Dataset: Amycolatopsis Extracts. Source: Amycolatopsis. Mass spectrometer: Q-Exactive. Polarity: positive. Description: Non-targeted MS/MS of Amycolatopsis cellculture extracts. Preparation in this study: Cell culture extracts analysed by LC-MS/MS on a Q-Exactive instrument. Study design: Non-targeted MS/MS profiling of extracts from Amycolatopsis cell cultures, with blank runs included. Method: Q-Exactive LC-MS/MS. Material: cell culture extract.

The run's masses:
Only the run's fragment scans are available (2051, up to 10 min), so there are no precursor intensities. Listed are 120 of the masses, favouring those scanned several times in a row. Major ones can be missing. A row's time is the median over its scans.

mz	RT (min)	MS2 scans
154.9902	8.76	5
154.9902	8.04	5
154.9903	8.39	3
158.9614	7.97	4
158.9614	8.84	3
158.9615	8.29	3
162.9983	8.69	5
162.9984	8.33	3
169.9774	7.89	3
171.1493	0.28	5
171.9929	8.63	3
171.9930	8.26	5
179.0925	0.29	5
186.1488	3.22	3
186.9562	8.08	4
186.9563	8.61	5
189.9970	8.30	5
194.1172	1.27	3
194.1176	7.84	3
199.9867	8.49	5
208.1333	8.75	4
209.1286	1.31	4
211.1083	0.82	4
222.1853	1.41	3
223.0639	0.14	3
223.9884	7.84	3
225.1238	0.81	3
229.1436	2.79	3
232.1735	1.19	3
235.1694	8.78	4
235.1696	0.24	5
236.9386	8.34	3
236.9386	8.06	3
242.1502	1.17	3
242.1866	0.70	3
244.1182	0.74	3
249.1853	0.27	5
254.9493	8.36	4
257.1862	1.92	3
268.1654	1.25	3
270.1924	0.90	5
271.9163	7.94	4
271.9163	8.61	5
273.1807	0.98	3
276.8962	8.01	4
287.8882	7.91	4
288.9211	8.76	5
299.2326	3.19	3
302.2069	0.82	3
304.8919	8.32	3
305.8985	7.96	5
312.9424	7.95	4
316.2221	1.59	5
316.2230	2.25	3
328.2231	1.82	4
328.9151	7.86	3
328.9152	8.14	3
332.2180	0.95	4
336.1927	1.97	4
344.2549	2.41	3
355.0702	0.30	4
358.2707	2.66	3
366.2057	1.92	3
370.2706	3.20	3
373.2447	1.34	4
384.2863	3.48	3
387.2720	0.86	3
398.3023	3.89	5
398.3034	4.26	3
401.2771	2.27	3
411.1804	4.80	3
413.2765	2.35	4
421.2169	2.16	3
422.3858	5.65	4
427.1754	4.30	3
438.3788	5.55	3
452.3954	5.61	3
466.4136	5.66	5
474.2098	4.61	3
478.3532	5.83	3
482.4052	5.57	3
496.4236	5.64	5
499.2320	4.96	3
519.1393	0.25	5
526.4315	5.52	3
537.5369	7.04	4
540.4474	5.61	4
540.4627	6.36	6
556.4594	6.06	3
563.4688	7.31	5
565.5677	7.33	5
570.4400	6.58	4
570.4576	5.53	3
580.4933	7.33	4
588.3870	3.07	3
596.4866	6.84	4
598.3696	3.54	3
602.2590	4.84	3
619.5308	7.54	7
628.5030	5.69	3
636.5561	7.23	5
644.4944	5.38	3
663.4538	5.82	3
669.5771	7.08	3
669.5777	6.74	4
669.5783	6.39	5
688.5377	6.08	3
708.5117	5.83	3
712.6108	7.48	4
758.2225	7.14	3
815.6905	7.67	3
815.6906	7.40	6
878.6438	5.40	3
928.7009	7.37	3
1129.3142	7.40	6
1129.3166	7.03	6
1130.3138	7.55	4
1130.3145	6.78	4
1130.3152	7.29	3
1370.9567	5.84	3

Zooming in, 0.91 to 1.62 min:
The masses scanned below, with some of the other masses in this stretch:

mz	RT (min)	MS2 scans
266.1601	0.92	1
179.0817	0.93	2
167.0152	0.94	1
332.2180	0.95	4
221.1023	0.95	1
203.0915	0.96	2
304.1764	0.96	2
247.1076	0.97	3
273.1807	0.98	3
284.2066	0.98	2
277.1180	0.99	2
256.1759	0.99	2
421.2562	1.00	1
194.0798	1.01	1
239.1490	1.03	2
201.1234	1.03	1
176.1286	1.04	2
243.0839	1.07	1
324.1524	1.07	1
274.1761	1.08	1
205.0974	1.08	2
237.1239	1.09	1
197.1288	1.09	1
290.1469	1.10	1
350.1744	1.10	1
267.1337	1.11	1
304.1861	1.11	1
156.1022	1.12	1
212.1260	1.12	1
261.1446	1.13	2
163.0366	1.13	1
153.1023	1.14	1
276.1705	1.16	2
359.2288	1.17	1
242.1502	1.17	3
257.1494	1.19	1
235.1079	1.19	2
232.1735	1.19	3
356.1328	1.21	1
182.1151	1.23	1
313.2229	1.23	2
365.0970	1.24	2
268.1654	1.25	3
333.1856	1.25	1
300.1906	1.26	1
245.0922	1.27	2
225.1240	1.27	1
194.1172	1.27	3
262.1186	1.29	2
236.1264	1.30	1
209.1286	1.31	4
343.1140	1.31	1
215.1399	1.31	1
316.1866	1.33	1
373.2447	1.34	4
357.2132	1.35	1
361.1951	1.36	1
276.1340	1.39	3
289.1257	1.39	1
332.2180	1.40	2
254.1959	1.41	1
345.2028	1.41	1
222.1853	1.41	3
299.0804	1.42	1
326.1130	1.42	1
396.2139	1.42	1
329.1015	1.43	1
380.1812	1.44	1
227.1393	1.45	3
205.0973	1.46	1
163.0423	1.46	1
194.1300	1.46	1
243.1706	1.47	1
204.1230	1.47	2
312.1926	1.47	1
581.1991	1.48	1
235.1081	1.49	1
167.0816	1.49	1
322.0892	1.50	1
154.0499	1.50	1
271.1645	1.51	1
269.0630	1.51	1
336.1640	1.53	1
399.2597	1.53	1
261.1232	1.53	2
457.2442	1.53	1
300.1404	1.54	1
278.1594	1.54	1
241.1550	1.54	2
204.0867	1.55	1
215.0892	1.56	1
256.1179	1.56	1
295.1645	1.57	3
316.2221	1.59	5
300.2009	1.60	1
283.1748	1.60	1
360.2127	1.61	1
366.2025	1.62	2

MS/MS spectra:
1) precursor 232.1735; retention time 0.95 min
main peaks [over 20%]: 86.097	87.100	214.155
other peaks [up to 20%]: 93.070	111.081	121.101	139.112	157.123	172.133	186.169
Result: Ion C11H23N2O3+, likely [M+H]+ of C11H22N2O3; structure open. (p = 0.93) Likely class: Carboxylic acids and derivatives. What was isolated is the M+1 isotope of that ion.

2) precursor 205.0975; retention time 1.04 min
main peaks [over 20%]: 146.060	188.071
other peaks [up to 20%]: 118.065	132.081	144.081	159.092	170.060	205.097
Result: Neutral formula C11H12N2O2 ([M+H]+); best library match Tryptophan, SMILES NC(Cc1c[nH]c2ccccc12)C(=O)O. Alternative with the same formula: O=C(O)CNCc1c[nH]c2ccccc12. (Organoheterocyclic compounds > Indoles and derivatives).
Peak assignments: m/z 118.065 C8H8N+ (loss of C3H5NO2); m/z 132.081 C9H10N+ (loss of C2H3NO2); m/z 144.081 C10H10N+ (loss of CH3NO2); m/z 146.060 C9H8NO+ (loss of C2H5NO); m/z 159.092 C10H11N2+ (loss of CH2O2); m/z 170.060 C11H8NO+ (loss of H2O + NH3); m/z 188.071 C11H10NO2+ (loss of NH3); m/z 205.097 precursor

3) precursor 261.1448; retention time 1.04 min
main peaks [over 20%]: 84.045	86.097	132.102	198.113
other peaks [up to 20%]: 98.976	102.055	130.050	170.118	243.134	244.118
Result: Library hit: gamma-Glutamylleucine; C11H20N2O5; [M+H]+; OC(=O)C(N)CCC(=O)NC(CC(C)C)C(=O)O. Regioisomers cannot be ruled out by MS2. Belongs to Organic acids and derivatives > Carboxylic acids and derivatives.
Peak assignments: m/z 84.045 C4H6NO+; m/z 86.097 C5H12N+; m/z 102.055 C4H8NO2+; m/z 130.050 C5H8NO3+; m/z 132.102 C6H14NO2+; m/z 170.118 C9H16NO2+ (loss of C2H5NO3); m/z 198.113 C10H16NO3+ (loss of CH5NO2); m/z 243.134 C11H19N2O4+ (loss of H2O); m/z 244.118 C11H18NO5+ (loss of NH3)

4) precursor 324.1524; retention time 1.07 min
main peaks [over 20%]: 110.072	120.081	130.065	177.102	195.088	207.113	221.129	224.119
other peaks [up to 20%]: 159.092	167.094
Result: By mass alone: 159.092 C10H11N2+, 130.065 C9H8N+, 120.081 C8H10N+. Possible markers: 159.092 (tryptophan immonium), 130.065 (indole methylene), 120.081 (phenylalanine immonium). Formula: undetermined. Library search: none.

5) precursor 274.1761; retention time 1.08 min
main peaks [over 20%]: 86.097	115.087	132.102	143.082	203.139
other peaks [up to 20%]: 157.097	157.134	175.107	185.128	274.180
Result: Ion C12H24N3O4+, likely [M+H]+ of C12H23N3O4; structure open. (p = 1.00).
Peak assignments: m/z 86.097 C5H12N+; m/z 115.087 C5H11N2O+; m/z 132.102 C6H14NO2+; m/z 143.082 C6H11N2O2+; m/z 157.134 C8H17N2O+; m/z 203.139 C9H19N2O3+ (loss of C3H5NO); m/z 274.180 precursor
Candidates for C12H23N3O4 [M+H]+, with the chance of each: Ala-Ala-Leu, CC(C)CC(NC(=O)C(C)NC(=O)C(C)N)C(=O)O, p=0.19; Ala-Ala-Ile, CCC(C)C(NC(=O)C(C)NC(=O)C(C)N)C(=O)O, p=0.14; none of these, p=0.67

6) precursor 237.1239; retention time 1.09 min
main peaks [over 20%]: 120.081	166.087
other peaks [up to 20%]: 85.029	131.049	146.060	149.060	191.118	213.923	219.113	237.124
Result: Ion C12H17N2O3+, likely [M+H]+ of C12H16N2O3; structure open. (p = 1.00). Likely class: Carboxylic acids and derivatives.
Peak assignments: m/z 120.081 C8H10N+; m/z 166.087 C9H12NO2+ (loss of C3H5NO); m/z 191.118 C11H15N2O+ (loss of CH2O2); m/z 237.124 precursor
Candidates for C12H16N2O3 [M+H]+, with the chance of each: Ala-phe, CC(N)C(=O)NC(Cc1ccccc1)C(=O)O, p=0.31; none of these, p=0.69

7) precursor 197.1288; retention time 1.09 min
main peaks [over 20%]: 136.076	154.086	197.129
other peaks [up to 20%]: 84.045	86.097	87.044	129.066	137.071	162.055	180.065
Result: Tentative composition C10H17N2O2+. (p = 0.83).
Peak assignments: m/z 84.045 C4H6NO+; m/z 86.097 C5H12N+; m/z 87.044 C4H7O2+; m/z 129.066 C5H9N2O2+ (loss of C5H8); m/z 136.076 C8H10NO+ (loss of C2H7NO); m/z 137.071 C7H9N2O+ (loss of C3H8O); m/z 154.086 C8H12NO2+ (loss of C2H5N); m/z 197.129 precursor
Candidates, with the chance of each: 4-amino-5-(cyclopentylamino)-5-oxopentanoic acid, NC(CCC(=O)O)C(=O)NC1CCCC1 as [M+H-H2O]+, p=0.07; Fasoracetam, O=C1CCC(C(=O)N2CCCCC2)N1 as [M+H]+, p=0.05; none of these, p=0.88

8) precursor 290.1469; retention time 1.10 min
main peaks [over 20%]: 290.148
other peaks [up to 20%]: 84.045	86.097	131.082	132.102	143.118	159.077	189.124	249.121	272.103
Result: Ion C13H21N3NaO3+, likely [M+Na]+ of C13H21N3O3; structure open. (p = 0.81). Likely class: Carboxylic acids and derivatives. Another ion of the same compound would help confirm this.
Peak assignments: m/z 84.045 C4H6NO+; m/z 86.097 C5H12N+; m/z 131.082 C5H11N2O2+; m/z 132.102 C6H14NO2+; m/z 143.118 C7H15N2O+; m/z 159.077 C6H11N2O3+; m/z 189.124 C8H17N2O3+; m/z 249.121 C11H18N2NaO3+ (loss of C2H3N); m/z 290.148 precursor

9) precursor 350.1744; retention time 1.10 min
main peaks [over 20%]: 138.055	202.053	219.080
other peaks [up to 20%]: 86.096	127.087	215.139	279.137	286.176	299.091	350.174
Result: Ion C14H28N3O5S+, likely [M+H]+ of C14H27N3O5S; structure open. (p = 0.81).
Peak assignments: m/z 86.096 C5H12N+; m/z 127.087 C6H11N2O+; m/z 138.055 C7H8NO2+; m/z 202.053 C8H12NO3S+; m/z 215.139 C10H19N2O3+; m/z 219.080 C8H15N2O3S+; m/z 279.137 C11H23N2O4S+ (loss of C3H5NO); m/z 286.176 C13H24N3O4+ (loss of CH4OS); m/z 350.174 precursor

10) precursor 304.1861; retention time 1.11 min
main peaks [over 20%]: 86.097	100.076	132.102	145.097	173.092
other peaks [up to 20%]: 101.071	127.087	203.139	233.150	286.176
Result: Ion C13H26N3O5+, likely [M+H]+ of C13H25N3O5; structure open. (p = 0.98). Likely class: Polypeptides.
Peak assignments: m/z 86.097 C5H12N+; m/z 100.076 C5H10NO+; m/z 101.071 C4H9N2O+; m/z 127.087 C6H11N2O+; m/z 132.102 C6H14NO2+; m/z 145.097 C6H13N2O2+; m/z 173.092 C7H13N2O3+; m/z 203.139 C9H19N2O3+; m/z 233.150 C10H21N2O4+ (loss of C3H5NO); m/z 286.176 C13H24N3O4+ (loss of H2O)
Candidates for C13H25N3O5 [M+H]+, with the chance of each: Ala-Thr-Leu, CC(C)CC(NC(=O)C(NC(=O)C(C)N)C(C)O)C(=O)O, p=0.11; Thr-Ala-Leu, CC(C)CC(NC(=O)C(C)NC(=O)C(N)C(C)O)C(=O)O, p=0.06; Ala-Thr-Ile, CCC(C)C(NC(=O)C(NC(=O)C(C)N)C(C)O)C(=O)O, p=0.04; none of these, p=0.79

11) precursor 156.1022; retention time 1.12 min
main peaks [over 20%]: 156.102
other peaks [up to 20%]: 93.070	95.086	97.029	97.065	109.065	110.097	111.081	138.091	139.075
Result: Ion C8H14NO2+, likely [M+H]+ of C8H13NO2; structure open. (p = 0.96).
Peak assignments: m/z 93.070 C7H9+ (loss of CH5NO2); m/z 95.086 C7H11+ (loss of CH3NO2); m/z 97.029 C5H5O2+ (loss of C3H9N); m/z 97.065 C6H9O+ (loss of C2H5NO); m/z 109.065 C7H9O+ (loss of CH5NO); m/z 110.097 C7H12N+ (loss of CH2O2); m/z 111.081 C7H11O+ (loss of CH3NO); m/z 138.091 C8H12NO+ (loss of H2O); m/z 139.075 C8H11O2+ (loss of NH3); m/z 156.102 precursor

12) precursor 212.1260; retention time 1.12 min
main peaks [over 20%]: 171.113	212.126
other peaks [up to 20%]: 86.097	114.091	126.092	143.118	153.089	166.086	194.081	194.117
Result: By mass alone: 86.097 C5H12N+. Possible markers: 86.097 (leucine or isoleucine immonium). Formula: undetermined. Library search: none.

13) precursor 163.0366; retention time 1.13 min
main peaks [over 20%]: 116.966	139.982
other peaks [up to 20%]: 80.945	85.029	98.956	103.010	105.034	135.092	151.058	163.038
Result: By mass alone: 85.029 C4H5O2+. Formula: undetermined. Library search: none.

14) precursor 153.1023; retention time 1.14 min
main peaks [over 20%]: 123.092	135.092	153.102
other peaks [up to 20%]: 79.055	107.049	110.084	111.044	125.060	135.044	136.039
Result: Ion formula C8H13N2O+; adduct and structure open. (p = 0.98).
Peak assignments: m/z 79.055 C6H7+ (loss of C2H6N2O); m/z 107.049 C7H7O+ (loss of CH6N2); m/z 123.092 C7H11N2+ (loss of CH2O); m/z 135.092 C8H11N2+ (loss of H2O); m/z 153.102 precursor
Candidates for C8H12N2O [M+H]+, with the chance of each: 2-(3,6-dimethylpyrazin-2-yl)ethanol, Cc1cnc(C)c(CCO)n1, p=0.12; Cc1cnc(CCO)c(C)n1 (in silico), p=0.04; none of these, p=0.84

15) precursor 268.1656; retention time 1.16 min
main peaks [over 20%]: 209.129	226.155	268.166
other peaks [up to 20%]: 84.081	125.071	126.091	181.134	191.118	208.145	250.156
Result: Ion formula C13H22N3O3+; adduct and structure open. (p = 1.00). Likely class: Carboxylic acids and derivatives.
Peak assignments: m/z 84.081 C5H10N+; m/z 125.071 C6H9N2O+; m/z 126.091 C7H12NO+; m/z 209.129 C11H17N2O2+ (loss of C2H5NO); m/z 226.155 C11H20N3O2+ (loss of C2H2O); m/z 268.166 precursor

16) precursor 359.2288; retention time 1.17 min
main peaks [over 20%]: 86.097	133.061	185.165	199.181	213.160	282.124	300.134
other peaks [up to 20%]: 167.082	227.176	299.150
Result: Tentative composition C16H31N4O5+. (p = 0.60).
Peak assignments: m/z 86.097 C5H12N+; m/z 133.061 C4H9N2O3+; m/z 167.082 C8H11N2O2+; m/z 185.165 C10H21N2O+; m/z 199.181 C11H23N2O+; m/z 213.160 C11H21N2O2+; m/z 227.176 C12H23N2O2+
Candidates for C16H30N4O5 [M+H]+, with the chance of each: Ile-Ile-Asn, CCC(C)C(N)C(=O)NC(C(=O)NC(CC(N)=O)C(=O)O)C(C)CC, p=0.06; Ile-Leu-Asn, CCC(C)C(N)C(=O)NC(CC(C)C)C(=O)NC(CC(N)=O)C(=O)O, p=0.06; none of these, p=0.88

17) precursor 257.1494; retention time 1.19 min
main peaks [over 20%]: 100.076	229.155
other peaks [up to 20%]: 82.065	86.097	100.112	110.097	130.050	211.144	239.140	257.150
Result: Ion formula C12H21N2O4+; adduct and structure open. (p = 0.98).
Peak assignments: m/z 82.065 C5H8N+; m/z 86.097 C5H12N+; m/z 100.076 C5H10NO+; m/z 100.112 C6H14N+; m/z 110.097 C7H12N+; m/z 130.050 C5H8NO3+; m/z 211.144 C11H19N2O2+ (loss of CH2O2); m/z 229.155 C11H21N2O3+ (loss of CO); m/z 239.140 C12H19N2O3+ (loss of H2O); m/z 257.150 precursor

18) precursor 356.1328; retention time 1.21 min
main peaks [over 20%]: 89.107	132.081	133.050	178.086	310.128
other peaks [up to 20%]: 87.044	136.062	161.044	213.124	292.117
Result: Ion C16H22NO8+, likely [M+H]+ of C16H21NO8; structure open. (p = 0.82).
Peak assignments: m/z 87.044 C4H7O2+; m/z 132.081 C9H10N+; m/z 133.050 C5H9O4+; m/z 161.044 C6H9O5+; m/z 178.086 C10H12NO2+; m/z 292.117 C15H18NO5+ (loss of CH2O2 + H2O); m/z 310.128 C15H20NO6+ (loss of CH2O2)
Candidates for C16H21NO8 [M+H]+, with the chance of each: O=C(OCC(O)C(O)C(O)C(O)C(=O)O)C1Cc2ccccc2CN1 (in silico), p=0.09; O=C(O)C1Cc2ccccc2CN1C(=O)C(O)C(O)C(O)C(O)CO (in silico), p=0.09; none of these, p=0.82

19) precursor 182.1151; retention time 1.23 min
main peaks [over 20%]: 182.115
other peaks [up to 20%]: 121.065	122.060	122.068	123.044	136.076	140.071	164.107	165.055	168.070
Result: By mass alone: 136.076 C8H10NO+, 122.060 C7H8NO+. Possible markers: 136.076 (tyrosine immonium). Formula: undetermined. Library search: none.

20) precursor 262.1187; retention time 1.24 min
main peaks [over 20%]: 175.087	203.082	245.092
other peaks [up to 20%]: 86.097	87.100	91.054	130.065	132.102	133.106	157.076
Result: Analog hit: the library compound | O=C(O)CNCc1c[nH]c2ccccc12 | [M+H]+ | delta +57.0215 | +C2H3NO. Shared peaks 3, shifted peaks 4. Formula C13H15N3O3, [M+H]+. Treat the relationship as a lead only.
Peak assignments: m/z 130.065 C9H8N+; m/z 175.087 C10H11N2O+ (loss of C3H5NO2); m/z 203.082 C11H11N2O2+ (loss of C2H5NO); m/z 245.092 C13H13N2O3+ (loss of NH3)

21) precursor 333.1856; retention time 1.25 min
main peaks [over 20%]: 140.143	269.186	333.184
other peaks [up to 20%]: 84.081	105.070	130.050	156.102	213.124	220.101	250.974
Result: By mass alone: 156.102 C8H14NO2+, 140.143 C9H18N+, 105.070 C8H9+. Formula: undetermined. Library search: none.

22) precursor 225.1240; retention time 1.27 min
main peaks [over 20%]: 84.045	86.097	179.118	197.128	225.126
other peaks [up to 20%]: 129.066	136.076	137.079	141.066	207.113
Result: Ion formula C11H17N2O3+; adduct and structure open. (p = 1.00).
Peak assignments: m/z 84.045 C4H6NO+; m/z 86.097 C5H12N+; m/z 129.066 C5H9N2O2+ (loss of C6H8O); m/z 136.076 C8H10NO+ (loss of C3H7NO2); m/z 141.066 C6H9N2O2+ (loss of C5H8O); m/z 179.118 C10H15N2O+ (loss of CH2O2); m/z 197.128 C10H17N2O2+ (loss of CO); m/z 207.113 C11H15N2O2+ (loss of H2O); m/z 225.126 precursor

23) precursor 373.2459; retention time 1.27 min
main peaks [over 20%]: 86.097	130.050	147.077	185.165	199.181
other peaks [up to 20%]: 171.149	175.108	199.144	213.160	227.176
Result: Ion C17H33N4O5+, likely [M+H]+ of C17H32N4O5; structure open. (p = 0.96).
Peak assignments: m/z 86.097 C5H12N+; m/z 130.050 C5H8NO3+; m/z 147.077 C5H11N2O3+; m/z 171.149 C9H19N2O+; m/z 175.108 C7H15N2O3+; m/z 185.165 C10H21N2O+; m/z 199.144 C10H19N2O2+; m/z 199.181 C11H23N2O+; m/z 213.160 C11H21N2O2+; m/z 227.176 C12H23N2O2+

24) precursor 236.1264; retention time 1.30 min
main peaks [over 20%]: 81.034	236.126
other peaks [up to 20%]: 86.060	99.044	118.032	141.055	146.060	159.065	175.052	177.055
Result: Tentative composition C11H19NNaO3+. Another ion of the same compound would help confirm this. (p = 0.71).
Peak assignments: m/z 81.034 C5H5O+; m/z 86.060 C4H8NO+; m/z 141.055 C7H9O3+ (loss of C4H10NNa); m/z 236.126 precursor

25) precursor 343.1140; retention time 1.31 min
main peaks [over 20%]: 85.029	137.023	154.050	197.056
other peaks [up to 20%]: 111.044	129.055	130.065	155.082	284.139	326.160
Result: Ion formula C14H19N2O8+; adduct and structure open. (p = 0.95).
Peak assignments: m/z 85.029 C4H5O2+; m/z 111.044 C6H7O2+; m/z 129.055 C6H9O3+; m/z 130.065 C9H8N+; m/z 137.023 C7H5O3+; m/z 154.050 C7H8NO3+; m/z 155.082 C7H11N2O2+; m/z 197.056 C8H9N2O4+

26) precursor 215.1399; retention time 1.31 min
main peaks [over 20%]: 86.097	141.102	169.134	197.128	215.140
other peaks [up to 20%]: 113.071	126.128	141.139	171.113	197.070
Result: Ion C10H19N2O3+, likely [M+H]+ of C10H18N2O3; structure open. (p = 0.95).
Peak assignments: m/z 86.097 C5H12N+; m/z 113.071 C5H9N2O+; m/z 126.128 C8H16N+ (loss of C2H3NO3); m/z 141.102 C7H13N2O+ (loss of C3H6O2); m/z 141.139 C8H17N2+ (loss of C2H2O3); m/z 169.134 C9H17N2O+ (loss of CH2O2); m/z 171.113 C8H15N2O2+ (loss of C2H4O); m/z 197.128 C10H17N2O2+ (loss of H2O); m/z 215.140 precursor
Candidates for C10H18N2O3 [M+H]+, with the chance of each: CC(C)CC1NC(=O)C(C(C)O)NC1=O, p=0.18; 3-butan-2-yl-6-(1-hydroxyethyl)piperazine-2,5-dione, CCC(C)C1NC(=O)C(C(C)O)NC1=O (in silico), p=0.10; CC(C)CC1NC(C(C)C(=O)O)NC1=O, p=0.03; none of these, p=0.69

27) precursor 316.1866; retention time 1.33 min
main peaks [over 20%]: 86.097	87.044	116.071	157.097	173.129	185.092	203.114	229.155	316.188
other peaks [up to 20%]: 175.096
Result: Ion C14H26N3O5+, likely [M+H]+ of C14H25N3O5; structure open. (p = 0.95).
Peak assignments: m/z 86.097 C5H12N+; m/z 87.044 C4H7O2+; m/z 116.071 C5H10NO2+; m/z 157.097 C7H13N2O2+; m/z 173.129 C8H17N2O2+; m/z 175.096 C8H15O4+; m/z 185.092 C8H13N2O3+; m/z 229.155 C11H21N2O3+ (loss of C3H5NO2); m/z 316.188 precursor

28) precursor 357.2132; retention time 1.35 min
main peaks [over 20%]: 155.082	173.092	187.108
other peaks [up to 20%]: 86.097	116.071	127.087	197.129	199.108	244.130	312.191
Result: Ion C16H29N4O5+, likely [M+H]+ of C16H28N4O5; structure open. (p = 0.72).
Peak assignments: m/z 86.097 C5H12N+; m/z 116.071 C5H10NO2+; m/z 127.087 C6H11N2O+; m/z 155.082 C7H11N2O2+; m/z 173.092 C7H13N2O3+; m/z 187.108 C8H15N2O3+; m/z 197.129 C10H17N2O2+; m/z 199.108 C9H15N2O3+; m/z 244.130 C10H18N3O4+; m/z 312.191 C15H26N3O4+ (loss of CH3NO)

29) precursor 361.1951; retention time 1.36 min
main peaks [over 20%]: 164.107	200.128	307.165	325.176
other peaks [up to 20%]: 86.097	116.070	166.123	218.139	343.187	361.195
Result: Ion C16H29N2O7+, likely [M+H]+ of C16H28N2O7; structure open. (p = 0.79). Likely class: Carboxylic acids and derivatives.
Peak assignments: m/z 86.097 C5H12N+; m/z 116.070 C5H10NO2+; m/z 164.107 C10H14NO+; m/z 166.123 C10H16NO+; m/z 200.128 C10H18NO3+; m/z 218.139 C10H20NO4+; m/z 307.165 C16H23N2O4+ (loss of 3 H2O); m/z 325.176 C16H25N2O5+ (loss of 2 H2O); m/z 343.187 C16H27N2O6+ (loss of H2O); m/z 361.195 precursor

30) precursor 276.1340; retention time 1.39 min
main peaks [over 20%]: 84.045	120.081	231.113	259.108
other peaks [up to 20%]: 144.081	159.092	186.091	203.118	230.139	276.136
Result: Ion formula C14H18N3O3+; adduct and structure open. (p = 1.00). Likely class: Carboxylic acids and derivatives.
Peak assignments: m/z 84.045 C4H6NO+; m/z 120.081 C8H10N+; m/z 159.092 C10H11N2+; m/z 186.091 C12H12NO+ (loss of C2H6N2O2); m/z 231.113 C13H15N2O2+ (loss of CH3NO); m/z 259.108 C14H15N2O3+ (loss of NH3); m/z 276.136 precursor

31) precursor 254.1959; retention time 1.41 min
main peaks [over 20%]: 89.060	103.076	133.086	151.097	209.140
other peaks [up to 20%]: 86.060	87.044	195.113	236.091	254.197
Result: Ion C11H28NO5+, likely [M+NH4]+ of C11H24O5; structure open. (p = 0.74). Likely class: Organooxygen compounds.
Peak assignments: m/z 87.044 C4H7O2+; m/z 89.060 C4H9O2+; m/z 103.076 C5H11O2+; m/z 133.086 C6H13O3+; m/z 151.097 C6H15O4+; m/z 209.140 C9H21O5+ (loss of C2H7N); m/z 254.197 precursor
Candidates for C11H24O5 [M+NH4]+, with the chance of each: 1-[2-[2-(2-ethoxyethoxy)ethoxy]ethoxy]-2-methoxyethane, CCOCCOCCOCCOCCOC, p=0.21; none of these, p=0.79

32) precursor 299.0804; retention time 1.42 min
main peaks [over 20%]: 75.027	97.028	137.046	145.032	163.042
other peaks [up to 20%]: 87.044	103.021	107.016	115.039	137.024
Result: C11H14N4O4S, seen as [M+H]+. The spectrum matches 5'-Methylthioinosine, CSCC1OC(n2cnc3c(=O)[nH]cnc32)C(O)C1O (MSI level 2). Belongs to Nucleosides, nucleotides, and analogues > 5-deoxyribonucleosides.
Peak assignments: m/z 75.027 C3H7S+; m/z 87.044 C4H7O2+; m/z 97.028 C5H5O2+; m/z 103.021 C4H7OS+; m/z 107.016 C3H7O2S+; m/z 115.039 C5H7O3+; m/z 137.046 C5H5N4O+ (*n1cnc2c(=O)[nH]cnc21); m/z 145.032 C6H9O2S+; m/z 163.042 C6H11O3S+ (*C1OC(CSC)C(O)C1O)

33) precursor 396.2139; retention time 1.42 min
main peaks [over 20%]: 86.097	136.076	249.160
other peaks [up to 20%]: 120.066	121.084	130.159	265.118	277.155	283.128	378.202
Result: Tentatively Tyr-Leu-Thr, CC(C)CC(NC(=O)C(N)Cc1ccc(O)cc1)C(=O)NC(C(=O)O)C(C)O or a related isomer (C19H29N3O6, [M+H]+). (p = 0.52).
Peak assignments: m/z 86.097 C5H12N+; m/z 120.066 C4H10NO3+; m/z 130.159 C8H20N+; m/z 136.076 C8H10NO+; m/z 249.160 C14H21N2O2+; m/z 265.118 C13H17N2O4+; m/z 277.155 C15H21N2O3+; m/z 283.128 C13H19N2O5+; m/z 378.202 C19H28N3O5+ (loss of H2O)

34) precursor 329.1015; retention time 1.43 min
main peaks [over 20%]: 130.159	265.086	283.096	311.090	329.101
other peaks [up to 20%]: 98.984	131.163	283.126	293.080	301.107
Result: Ion formula C18H17O6+; adduct and structure open. (p = 0.95).
Peak assignments: m/z 265.086 C17H13O3+ (loss of CH2O2 + H2O); m/z 283.096 C17H15O4+ (loss of CH2O2); m/z 301.107 C17H17O5+ (loss of CO); m/z 311.090 C18H15O5+ (loss of H2O); m/z 329.101 precursor

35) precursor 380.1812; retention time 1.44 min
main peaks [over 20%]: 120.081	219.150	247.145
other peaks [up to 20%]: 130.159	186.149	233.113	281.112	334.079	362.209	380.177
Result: Ion C18H26N3O6+, likely [M+H]+ of C18H25N3O6; structure open. (p = 0.99). Likely class: Polypeptides.
Peak assignments: m/z 120.081 C8H10N+; m/z 219.150 C13H19N2O+; m/z 247.145 C14H19N2O2+; m/z 281.112 C13H17N2O5+ (loss of C5H9NO); m/z 380.177 precursor
Candidates for C18H25N3O6 [M+H]+, with the chance of each: Phe-Val-Asp, CC(C)C(NC(=O)C(N)Cc1ccccc1)C(=O)NC(CC(=O)O)C(=O)O, p=0.19; Val-Phe-Asp, CC(C)C(N)C(=O)NC(Cc1ccccc1)C(=O)NC(CC(=O)O)C(=O)O, p=0.03; none of these, p=0.78

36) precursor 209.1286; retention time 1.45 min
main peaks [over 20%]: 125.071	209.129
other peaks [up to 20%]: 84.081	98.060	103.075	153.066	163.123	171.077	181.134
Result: Ion formula C11H17N2O2+; adduct and structure open. (p = 0.97).
Peak assignments: m/z 125.071 C6H9N2O+ (loss of C5H8O); m/z 153.066 C7H9N2O2+ (loss of C4H8); m/z 209.129 precursor

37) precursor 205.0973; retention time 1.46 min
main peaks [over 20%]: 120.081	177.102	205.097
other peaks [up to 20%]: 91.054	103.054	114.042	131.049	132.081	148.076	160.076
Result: Ion formula C11H13N2O2+; adduct and structure open. (p = 1.00). Likely class: Carboxylic acids and derivatives.
Peak assignments: m/z 91.054 C7H7+; m/z 120.081 C8H10N+ (loss of C3H3NO2); m/z 131.049 C9H7O+ (loss of C2H6N2O); m/z 132.081 C9H10N+ (loss of C2H3NO2); m/z 148.076 C9H10NO+ (loss of C2H3NO); m/z 160.076 C10H10NO+ (loss of CH3NO); m/z 177.102 C10H13N2O+ (loss of CO); m/z 205.097 precursor

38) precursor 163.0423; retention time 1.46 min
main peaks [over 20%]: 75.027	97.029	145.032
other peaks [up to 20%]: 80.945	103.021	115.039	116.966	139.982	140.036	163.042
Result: Ion formula C6H11O3S+; adduct and structure open. (p = 0.99).
Peak assignments: m/z 75.027 C3H7S+ (loss of C3H4O3); m/z 97.029 C5H5O2+; m/z 103.021 C4H7OS+ (loss of C2H4O2); m/z 145.032 C6H9O2S+ (loss of H2O); m/z 163.042 precursor

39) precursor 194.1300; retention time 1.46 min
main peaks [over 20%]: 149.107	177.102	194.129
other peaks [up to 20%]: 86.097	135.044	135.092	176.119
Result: Ion C10H16N3O+, likely [M+H]+ of C10H15N3O; structure open. (p = 0.89).
Peak assignments: m/z 135.092 C8H11N2+ (loss of C2H5NO); m/z 149.107 C9H13N2+ (loss of CH3NO); m/z 177.102 C10H13N2O+ (loss of NH3); m/z 194.129 precursor

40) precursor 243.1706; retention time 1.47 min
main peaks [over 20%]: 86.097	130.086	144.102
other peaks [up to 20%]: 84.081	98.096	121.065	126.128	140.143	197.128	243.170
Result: Ion C12H23N2O3+, likely [M+H]+ of C12H22N2O3; structure open. (p = 0.92). Likely class: Carboxylic acids and derivatives.
Peak assignments: m/z 84.081 C5H10N+; m/z 86.097 C5H12N+; m/z 98.096 C6H12N+; m/z 126.128 C8H16N+; m/z 130.086 C6H12NO2+; m/z 144.102 C7H14NO2+ (loss of C5H9NO); m/z 243.170 precursor

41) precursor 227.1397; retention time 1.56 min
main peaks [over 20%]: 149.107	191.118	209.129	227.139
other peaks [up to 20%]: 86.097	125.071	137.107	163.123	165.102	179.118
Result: Ion C11H19N2O3+, likely [M+H]+ of C11H18N2O3; structure open. (p = 0.98). Likely class: Diazines.
Peak assignments: m/z 86.097 C5H12N+; m/z 125.071 C6H9N2O+; m/z 137.107 C8H13N2+ (loss of C3H6O3); m/z 149.107 C9H13N2+ (loss of C2H6O3); m/z 163.123 C10H15N2+ (loss of CH2O2 + H2O); m/z 165.102 C9H13N2O+ (loss of C2H6O2); m/z 179.118 C10H15N2O+ (loss of CH4O2); m/z 191.118 C11H15N2O+ (loss of 2 H2O); m/z 209.129 C11H17N2O2+ (loss of H2O); m/z 227.139 precursor
Candidates for C11H18N2O3 [M+H]+, with the chance of each: Cc1nc(C)c(CC(O)C(O)CO)nc1C (in silico), p=0.12; none of these, p=0.88

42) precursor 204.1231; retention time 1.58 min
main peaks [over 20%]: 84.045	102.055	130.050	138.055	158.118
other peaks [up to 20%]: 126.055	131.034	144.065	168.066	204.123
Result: Ion formula C9H18NO4+; adduct and structure open. (p = 1.00). Likely class: Carboxylic acids and derivatives.
Peak assignments: m/z 84.045 C4H6NO+; m/z 102.055 C4H8NO2+; m/z 126.055 C6H8NO2+; m/z 130.050 C5H8NO3+ (loss of C4H10O); m/z 131.034 C5H7O4+ (loss of C4H11N); m/z 138.055 C7H8NO2+; m/z 144.065 C6H10NO3+ (loss of C3H8O); m/z 158.118 C8H16NO2+ (loss of CH2O2); m/z 204.123 precursor

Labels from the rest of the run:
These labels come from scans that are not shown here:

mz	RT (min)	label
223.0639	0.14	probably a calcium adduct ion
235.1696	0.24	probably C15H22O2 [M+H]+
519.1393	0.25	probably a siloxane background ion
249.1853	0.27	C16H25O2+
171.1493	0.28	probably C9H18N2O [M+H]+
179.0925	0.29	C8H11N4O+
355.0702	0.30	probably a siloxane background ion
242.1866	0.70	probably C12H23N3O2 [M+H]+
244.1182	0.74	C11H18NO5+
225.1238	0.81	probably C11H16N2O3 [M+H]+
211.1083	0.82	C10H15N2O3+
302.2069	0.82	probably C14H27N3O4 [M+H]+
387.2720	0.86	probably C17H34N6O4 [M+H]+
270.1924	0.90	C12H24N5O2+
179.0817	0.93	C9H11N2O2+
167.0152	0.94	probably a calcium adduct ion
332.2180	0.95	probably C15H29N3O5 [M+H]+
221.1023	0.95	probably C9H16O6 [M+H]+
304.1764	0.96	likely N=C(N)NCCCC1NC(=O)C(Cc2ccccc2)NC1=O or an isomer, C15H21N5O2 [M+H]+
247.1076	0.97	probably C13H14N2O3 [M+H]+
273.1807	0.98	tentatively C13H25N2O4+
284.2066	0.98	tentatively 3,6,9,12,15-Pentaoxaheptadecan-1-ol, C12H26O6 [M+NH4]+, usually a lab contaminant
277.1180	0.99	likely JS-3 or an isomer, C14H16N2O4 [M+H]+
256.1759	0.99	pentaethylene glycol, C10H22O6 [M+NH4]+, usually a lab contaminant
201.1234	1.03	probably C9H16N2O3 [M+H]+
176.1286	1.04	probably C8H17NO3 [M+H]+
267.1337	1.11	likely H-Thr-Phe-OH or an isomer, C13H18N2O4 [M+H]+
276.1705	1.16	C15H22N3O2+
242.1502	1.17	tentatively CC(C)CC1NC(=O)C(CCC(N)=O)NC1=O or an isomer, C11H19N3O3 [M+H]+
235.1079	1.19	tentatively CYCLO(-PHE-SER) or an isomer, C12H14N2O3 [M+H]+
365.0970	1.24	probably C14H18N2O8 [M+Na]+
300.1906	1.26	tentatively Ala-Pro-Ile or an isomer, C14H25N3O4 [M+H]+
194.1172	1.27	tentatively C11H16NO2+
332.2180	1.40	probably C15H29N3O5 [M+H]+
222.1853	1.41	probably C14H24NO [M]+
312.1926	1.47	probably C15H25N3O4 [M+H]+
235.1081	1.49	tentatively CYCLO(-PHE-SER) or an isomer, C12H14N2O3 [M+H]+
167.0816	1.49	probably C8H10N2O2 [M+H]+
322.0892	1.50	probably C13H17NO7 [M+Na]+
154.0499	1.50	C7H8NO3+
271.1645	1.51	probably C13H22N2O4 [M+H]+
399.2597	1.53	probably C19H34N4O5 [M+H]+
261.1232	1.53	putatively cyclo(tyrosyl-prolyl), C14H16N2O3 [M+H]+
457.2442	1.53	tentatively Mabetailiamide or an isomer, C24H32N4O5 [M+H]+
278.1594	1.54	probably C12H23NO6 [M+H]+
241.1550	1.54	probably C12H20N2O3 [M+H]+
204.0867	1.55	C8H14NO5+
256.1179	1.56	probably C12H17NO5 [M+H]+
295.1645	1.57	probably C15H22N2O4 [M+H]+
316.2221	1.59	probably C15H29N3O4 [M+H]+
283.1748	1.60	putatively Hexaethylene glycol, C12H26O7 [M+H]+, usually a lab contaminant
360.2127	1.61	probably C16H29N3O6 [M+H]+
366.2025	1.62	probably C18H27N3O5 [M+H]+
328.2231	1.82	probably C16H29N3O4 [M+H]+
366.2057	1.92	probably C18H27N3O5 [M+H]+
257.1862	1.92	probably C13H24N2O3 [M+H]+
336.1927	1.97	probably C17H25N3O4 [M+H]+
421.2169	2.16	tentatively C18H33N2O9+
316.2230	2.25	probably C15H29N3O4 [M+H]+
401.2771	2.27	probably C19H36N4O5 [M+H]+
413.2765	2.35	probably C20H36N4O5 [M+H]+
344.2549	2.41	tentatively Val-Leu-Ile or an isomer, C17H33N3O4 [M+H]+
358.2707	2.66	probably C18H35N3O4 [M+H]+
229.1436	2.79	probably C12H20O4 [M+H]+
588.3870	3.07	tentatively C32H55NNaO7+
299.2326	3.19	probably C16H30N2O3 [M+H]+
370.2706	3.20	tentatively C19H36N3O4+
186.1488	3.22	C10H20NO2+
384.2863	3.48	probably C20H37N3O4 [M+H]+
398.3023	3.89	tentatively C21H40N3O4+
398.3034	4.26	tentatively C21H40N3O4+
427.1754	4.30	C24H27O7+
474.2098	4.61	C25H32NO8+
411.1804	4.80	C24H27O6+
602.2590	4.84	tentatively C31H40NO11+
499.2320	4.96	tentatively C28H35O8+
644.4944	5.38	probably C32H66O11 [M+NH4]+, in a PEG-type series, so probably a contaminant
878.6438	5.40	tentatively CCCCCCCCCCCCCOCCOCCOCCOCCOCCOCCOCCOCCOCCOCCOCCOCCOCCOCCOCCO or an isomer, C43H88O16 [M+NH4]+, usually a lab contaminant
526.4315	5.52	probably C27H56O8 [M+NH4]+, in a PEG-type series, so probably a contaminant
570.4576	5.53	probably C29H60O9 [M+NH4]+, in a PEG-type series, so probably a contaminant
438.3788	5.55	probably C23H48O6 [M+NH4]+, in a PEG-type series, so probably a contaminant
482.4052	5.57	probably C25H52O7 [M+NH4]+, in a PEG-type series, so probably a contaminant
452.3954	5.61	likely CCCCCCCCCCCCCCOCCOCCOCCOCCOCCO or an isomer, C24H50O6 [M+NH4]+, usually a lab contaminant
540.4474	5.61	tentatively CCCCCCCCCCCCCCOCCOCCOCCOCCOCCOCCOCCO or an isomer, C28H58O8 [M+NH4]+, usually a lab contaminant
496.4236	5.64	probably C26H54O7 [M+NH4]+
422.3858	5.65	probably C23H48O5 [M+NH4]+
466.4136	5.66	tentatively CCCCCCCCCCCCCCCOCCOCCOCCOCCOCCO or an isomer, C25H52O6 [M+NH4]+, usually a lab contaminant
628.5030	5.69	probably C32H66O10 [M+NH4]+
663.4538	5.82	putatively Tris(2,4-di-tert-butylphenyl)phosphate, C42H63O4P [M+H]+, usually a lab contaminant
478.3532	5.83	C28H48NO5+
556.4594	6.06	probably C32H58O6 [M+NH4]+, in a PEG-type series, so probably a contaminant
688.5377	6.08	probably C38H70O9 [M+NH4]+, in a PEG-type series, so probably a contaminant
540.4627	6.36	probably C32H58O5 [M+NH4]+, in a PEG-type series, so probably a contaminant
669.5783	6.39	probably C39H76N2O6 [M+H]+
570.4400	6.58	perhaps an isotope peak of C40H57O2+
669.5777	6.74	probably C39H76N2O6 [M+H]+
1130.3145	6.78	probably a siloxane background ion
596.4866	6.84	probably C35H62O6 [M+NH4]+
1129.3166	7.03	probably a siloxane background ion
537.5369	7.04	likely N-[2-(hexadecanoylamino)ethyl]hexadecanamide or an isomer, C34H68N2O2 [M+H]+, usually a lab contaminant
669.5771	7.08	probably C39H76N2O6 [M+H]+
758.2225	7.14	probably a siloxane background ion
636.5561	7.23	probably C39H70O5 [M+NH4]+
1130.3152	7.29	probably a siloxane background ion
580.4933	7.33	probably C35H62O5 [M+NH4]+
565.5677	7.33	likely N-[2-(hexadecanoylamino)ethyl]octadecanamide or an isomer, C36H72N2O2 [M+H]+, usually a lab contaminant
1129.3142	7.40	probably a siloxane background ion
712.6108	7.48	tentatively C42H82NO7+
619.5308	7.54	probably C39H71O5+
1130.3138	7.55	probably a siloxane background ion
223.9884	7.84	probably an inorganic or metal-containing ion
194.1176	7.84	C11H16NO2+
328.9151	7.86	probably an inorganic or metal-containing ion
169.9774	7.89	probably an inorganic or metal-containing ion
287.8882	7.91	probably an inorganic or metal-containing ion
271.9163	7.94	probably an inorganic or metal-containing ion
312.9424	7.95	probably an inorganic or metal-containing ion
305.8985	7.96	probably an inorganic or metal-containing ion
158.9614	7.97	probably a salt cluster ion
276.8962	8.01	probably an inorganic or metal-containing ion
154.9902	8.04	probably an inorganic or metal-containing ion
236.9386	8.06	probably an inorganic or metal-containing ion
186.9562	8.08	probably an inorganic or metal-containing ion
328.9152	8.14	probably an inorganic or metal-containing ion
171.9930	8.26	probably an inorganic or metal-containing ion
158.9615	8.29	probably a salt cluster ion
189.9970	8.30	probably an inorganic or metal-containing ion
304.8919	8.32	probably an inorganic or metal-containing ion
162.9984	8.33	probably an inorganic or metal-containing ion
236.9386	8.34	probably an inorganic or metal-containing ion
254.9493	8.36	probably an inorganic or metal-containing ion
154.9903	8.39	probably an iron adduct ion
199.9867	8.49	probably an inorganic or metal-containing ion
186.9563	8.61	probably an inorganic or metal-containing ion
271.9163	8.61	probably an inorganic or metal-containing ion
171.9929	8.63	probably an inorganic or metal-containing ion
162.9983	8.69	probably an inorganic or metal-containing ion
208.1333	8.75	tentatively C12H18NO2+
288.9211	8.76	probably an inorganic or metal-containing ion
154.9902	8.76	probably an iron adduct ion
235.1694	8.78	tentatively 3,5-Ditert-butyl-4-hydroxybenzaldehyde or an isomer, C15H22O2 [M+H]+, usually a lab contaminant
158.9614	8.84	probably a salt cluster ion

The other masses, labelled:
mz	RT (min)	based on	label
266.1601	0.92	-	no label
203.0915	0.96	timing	probably [M+H-H2O]+ of the molecule that gives 221.1023 (C9H16O6)
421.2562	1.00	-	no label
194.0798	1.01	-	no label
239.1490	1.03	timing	probably [M+H]+ of the molecule that gives 256.1759 (pentaethylene glycol), usually a lab contaminant
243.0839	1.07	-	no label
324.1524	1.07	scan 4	no label
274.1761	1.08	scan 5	probably C12H23N3O4 [M+H]+
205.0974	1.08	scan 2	putatively Tryptophan or an isomer, C11H12N2O2 [M+H]+
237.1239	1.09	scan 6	probably C12H16N2O3 [M+H]+
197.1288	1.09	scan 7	tentatively C10H17N2O2+
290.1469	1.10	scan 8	probably C13H21N3O3 [M+Na]+
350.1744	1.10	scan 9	probably C14H27N3O5S [M+H]+
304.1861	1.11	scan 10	probably C13H25N3O5 [M+H]+
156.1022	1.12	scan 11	probably C8H13NO2 [M+H]+
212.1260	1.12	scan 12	no label
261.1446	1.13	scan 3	putatively gamma-Glutamylleucine or an isomer, C11H20N2O5 [M+H]+
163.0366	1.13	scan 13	no label
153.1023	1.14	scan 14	C8H13N2O+
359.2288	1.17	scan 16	tentatively C16H31N4O5+
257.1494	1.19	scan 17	C12H21N2O4+
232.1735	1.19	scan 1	perhaps an isotope peak of C11H23N2O3+
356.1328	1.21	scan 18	probably C16H21NO8 [M+H]+
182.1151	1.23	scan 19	no label
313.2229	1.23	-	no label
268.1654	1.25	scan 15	C13H22N3O3+
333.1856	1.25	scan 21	no label
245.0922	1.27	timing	probably [M+H-NH3]+ of the molecule that gives 262.1186 (C13H15N3O3)
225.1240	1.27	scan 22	C11H17N2O3+
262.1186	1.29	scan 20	probably C13H15N3O3 [M+H]+
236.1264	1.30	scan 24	tentatively C11H19NNaO3+
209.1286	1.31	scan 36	C11H17N2O2+
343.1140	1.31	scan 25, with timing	probably [M+H]+ of the molecule that gives 365.0970 (C14H18N2O8)
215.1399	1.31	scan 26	probably C10H18N2O3 [M+H]+
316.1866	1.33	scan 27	probably C14H25N3O5 [M+H]+
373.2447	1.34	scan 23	probably C17H32N4O5 [M+H]+
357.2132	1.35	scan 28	probably C16H28N4O5 [M+H]+
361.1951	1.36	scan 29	probably C16H28N2O7 [M+H]+
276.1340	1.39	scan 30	C14H18N3O3+
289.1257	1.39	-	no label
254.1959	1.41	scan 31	probably C11H24O5 [M+NH4]+
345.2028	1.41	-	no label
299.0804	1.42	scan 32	putatively 5'-Methylthioinosine, C11H14N4O4S [M+H]+
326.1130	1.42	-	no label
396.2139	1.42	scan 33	tentatively Tyr-Leu-Thr or an isomer, C19H29N3O6 [M+H]+
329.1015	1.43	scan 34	C18H17O6+
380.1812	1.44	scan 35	probably C18H25N3O6 [M+H]+
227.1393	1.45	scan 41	probably C11H18N2O3 [M+H]+
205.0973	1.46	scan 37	C11H13N2O2+
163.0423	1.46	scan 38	C6H11O3S+
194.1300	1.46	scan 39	probably C10H15N3O [M+H]+
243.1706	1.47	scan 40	probably C12H22N2O3 [M+H]+
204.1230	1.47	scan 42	C9H18NO4+
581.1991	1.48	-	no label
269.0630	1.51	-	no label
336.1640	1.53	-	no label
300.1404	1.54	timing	probably [M+Na]+ of the molecule that gives 278.1594 (C12H23NO6)
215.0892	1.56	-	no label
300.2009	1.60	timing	probably [M+NH4]+ of the molecule that gives 283.1748 (putatively Hexaethylene glycol), usually a lab contaminant
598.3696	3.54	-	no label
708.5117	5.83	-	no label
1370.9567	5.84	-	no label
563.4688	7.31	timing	probably [M+H]+ of the molecule that gives 580.4933 (C35H62O5)
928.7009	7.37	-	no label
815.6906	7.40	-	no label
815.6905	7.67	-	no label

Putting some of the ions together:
- At 0.95 min, 2 masses probably come from one molecule, C9H16O6: 221.1023 [M+H]+ and 203.0915 [M+H-H2O]+.
- At 0.99 min, 2 masses probably come from one molecule, pentaethylene glycol (C10H22O6), usually a lab contaminant: 256.1759 [M+NH4]+ and 239.1490 [M+H]+.
- At 1.24 min, 2 masses probably come from one molecule, C14H18N2O8: 365.0970 [M+Na]+ and 343.1140 [M+H]+.
- At 1.29 min, 2 masses probably come from one molecule, C13H15N3O3: 262.1186 [M+H]+ and 245.0922 [M+H-NH3]+.
- At 1.54 min, 2 masses probably come from one molecule, C12H23NO6: 278.1594 [M+H]+ and 300.1404 [M+Na]+.
- At 1.60 min, 2 masses probably come from one molecule, putatively Hexaethylene glycol (C12H26O7), usually a lab contaminant: 283.1748 [M+H]+ and 300.2009 [M+NH4]+.
- At 7.33 min, 2 masses probably come from one molecule, C35H62O5: 580.4933 [M+NH4]+ and 563.4688 [M+H]+.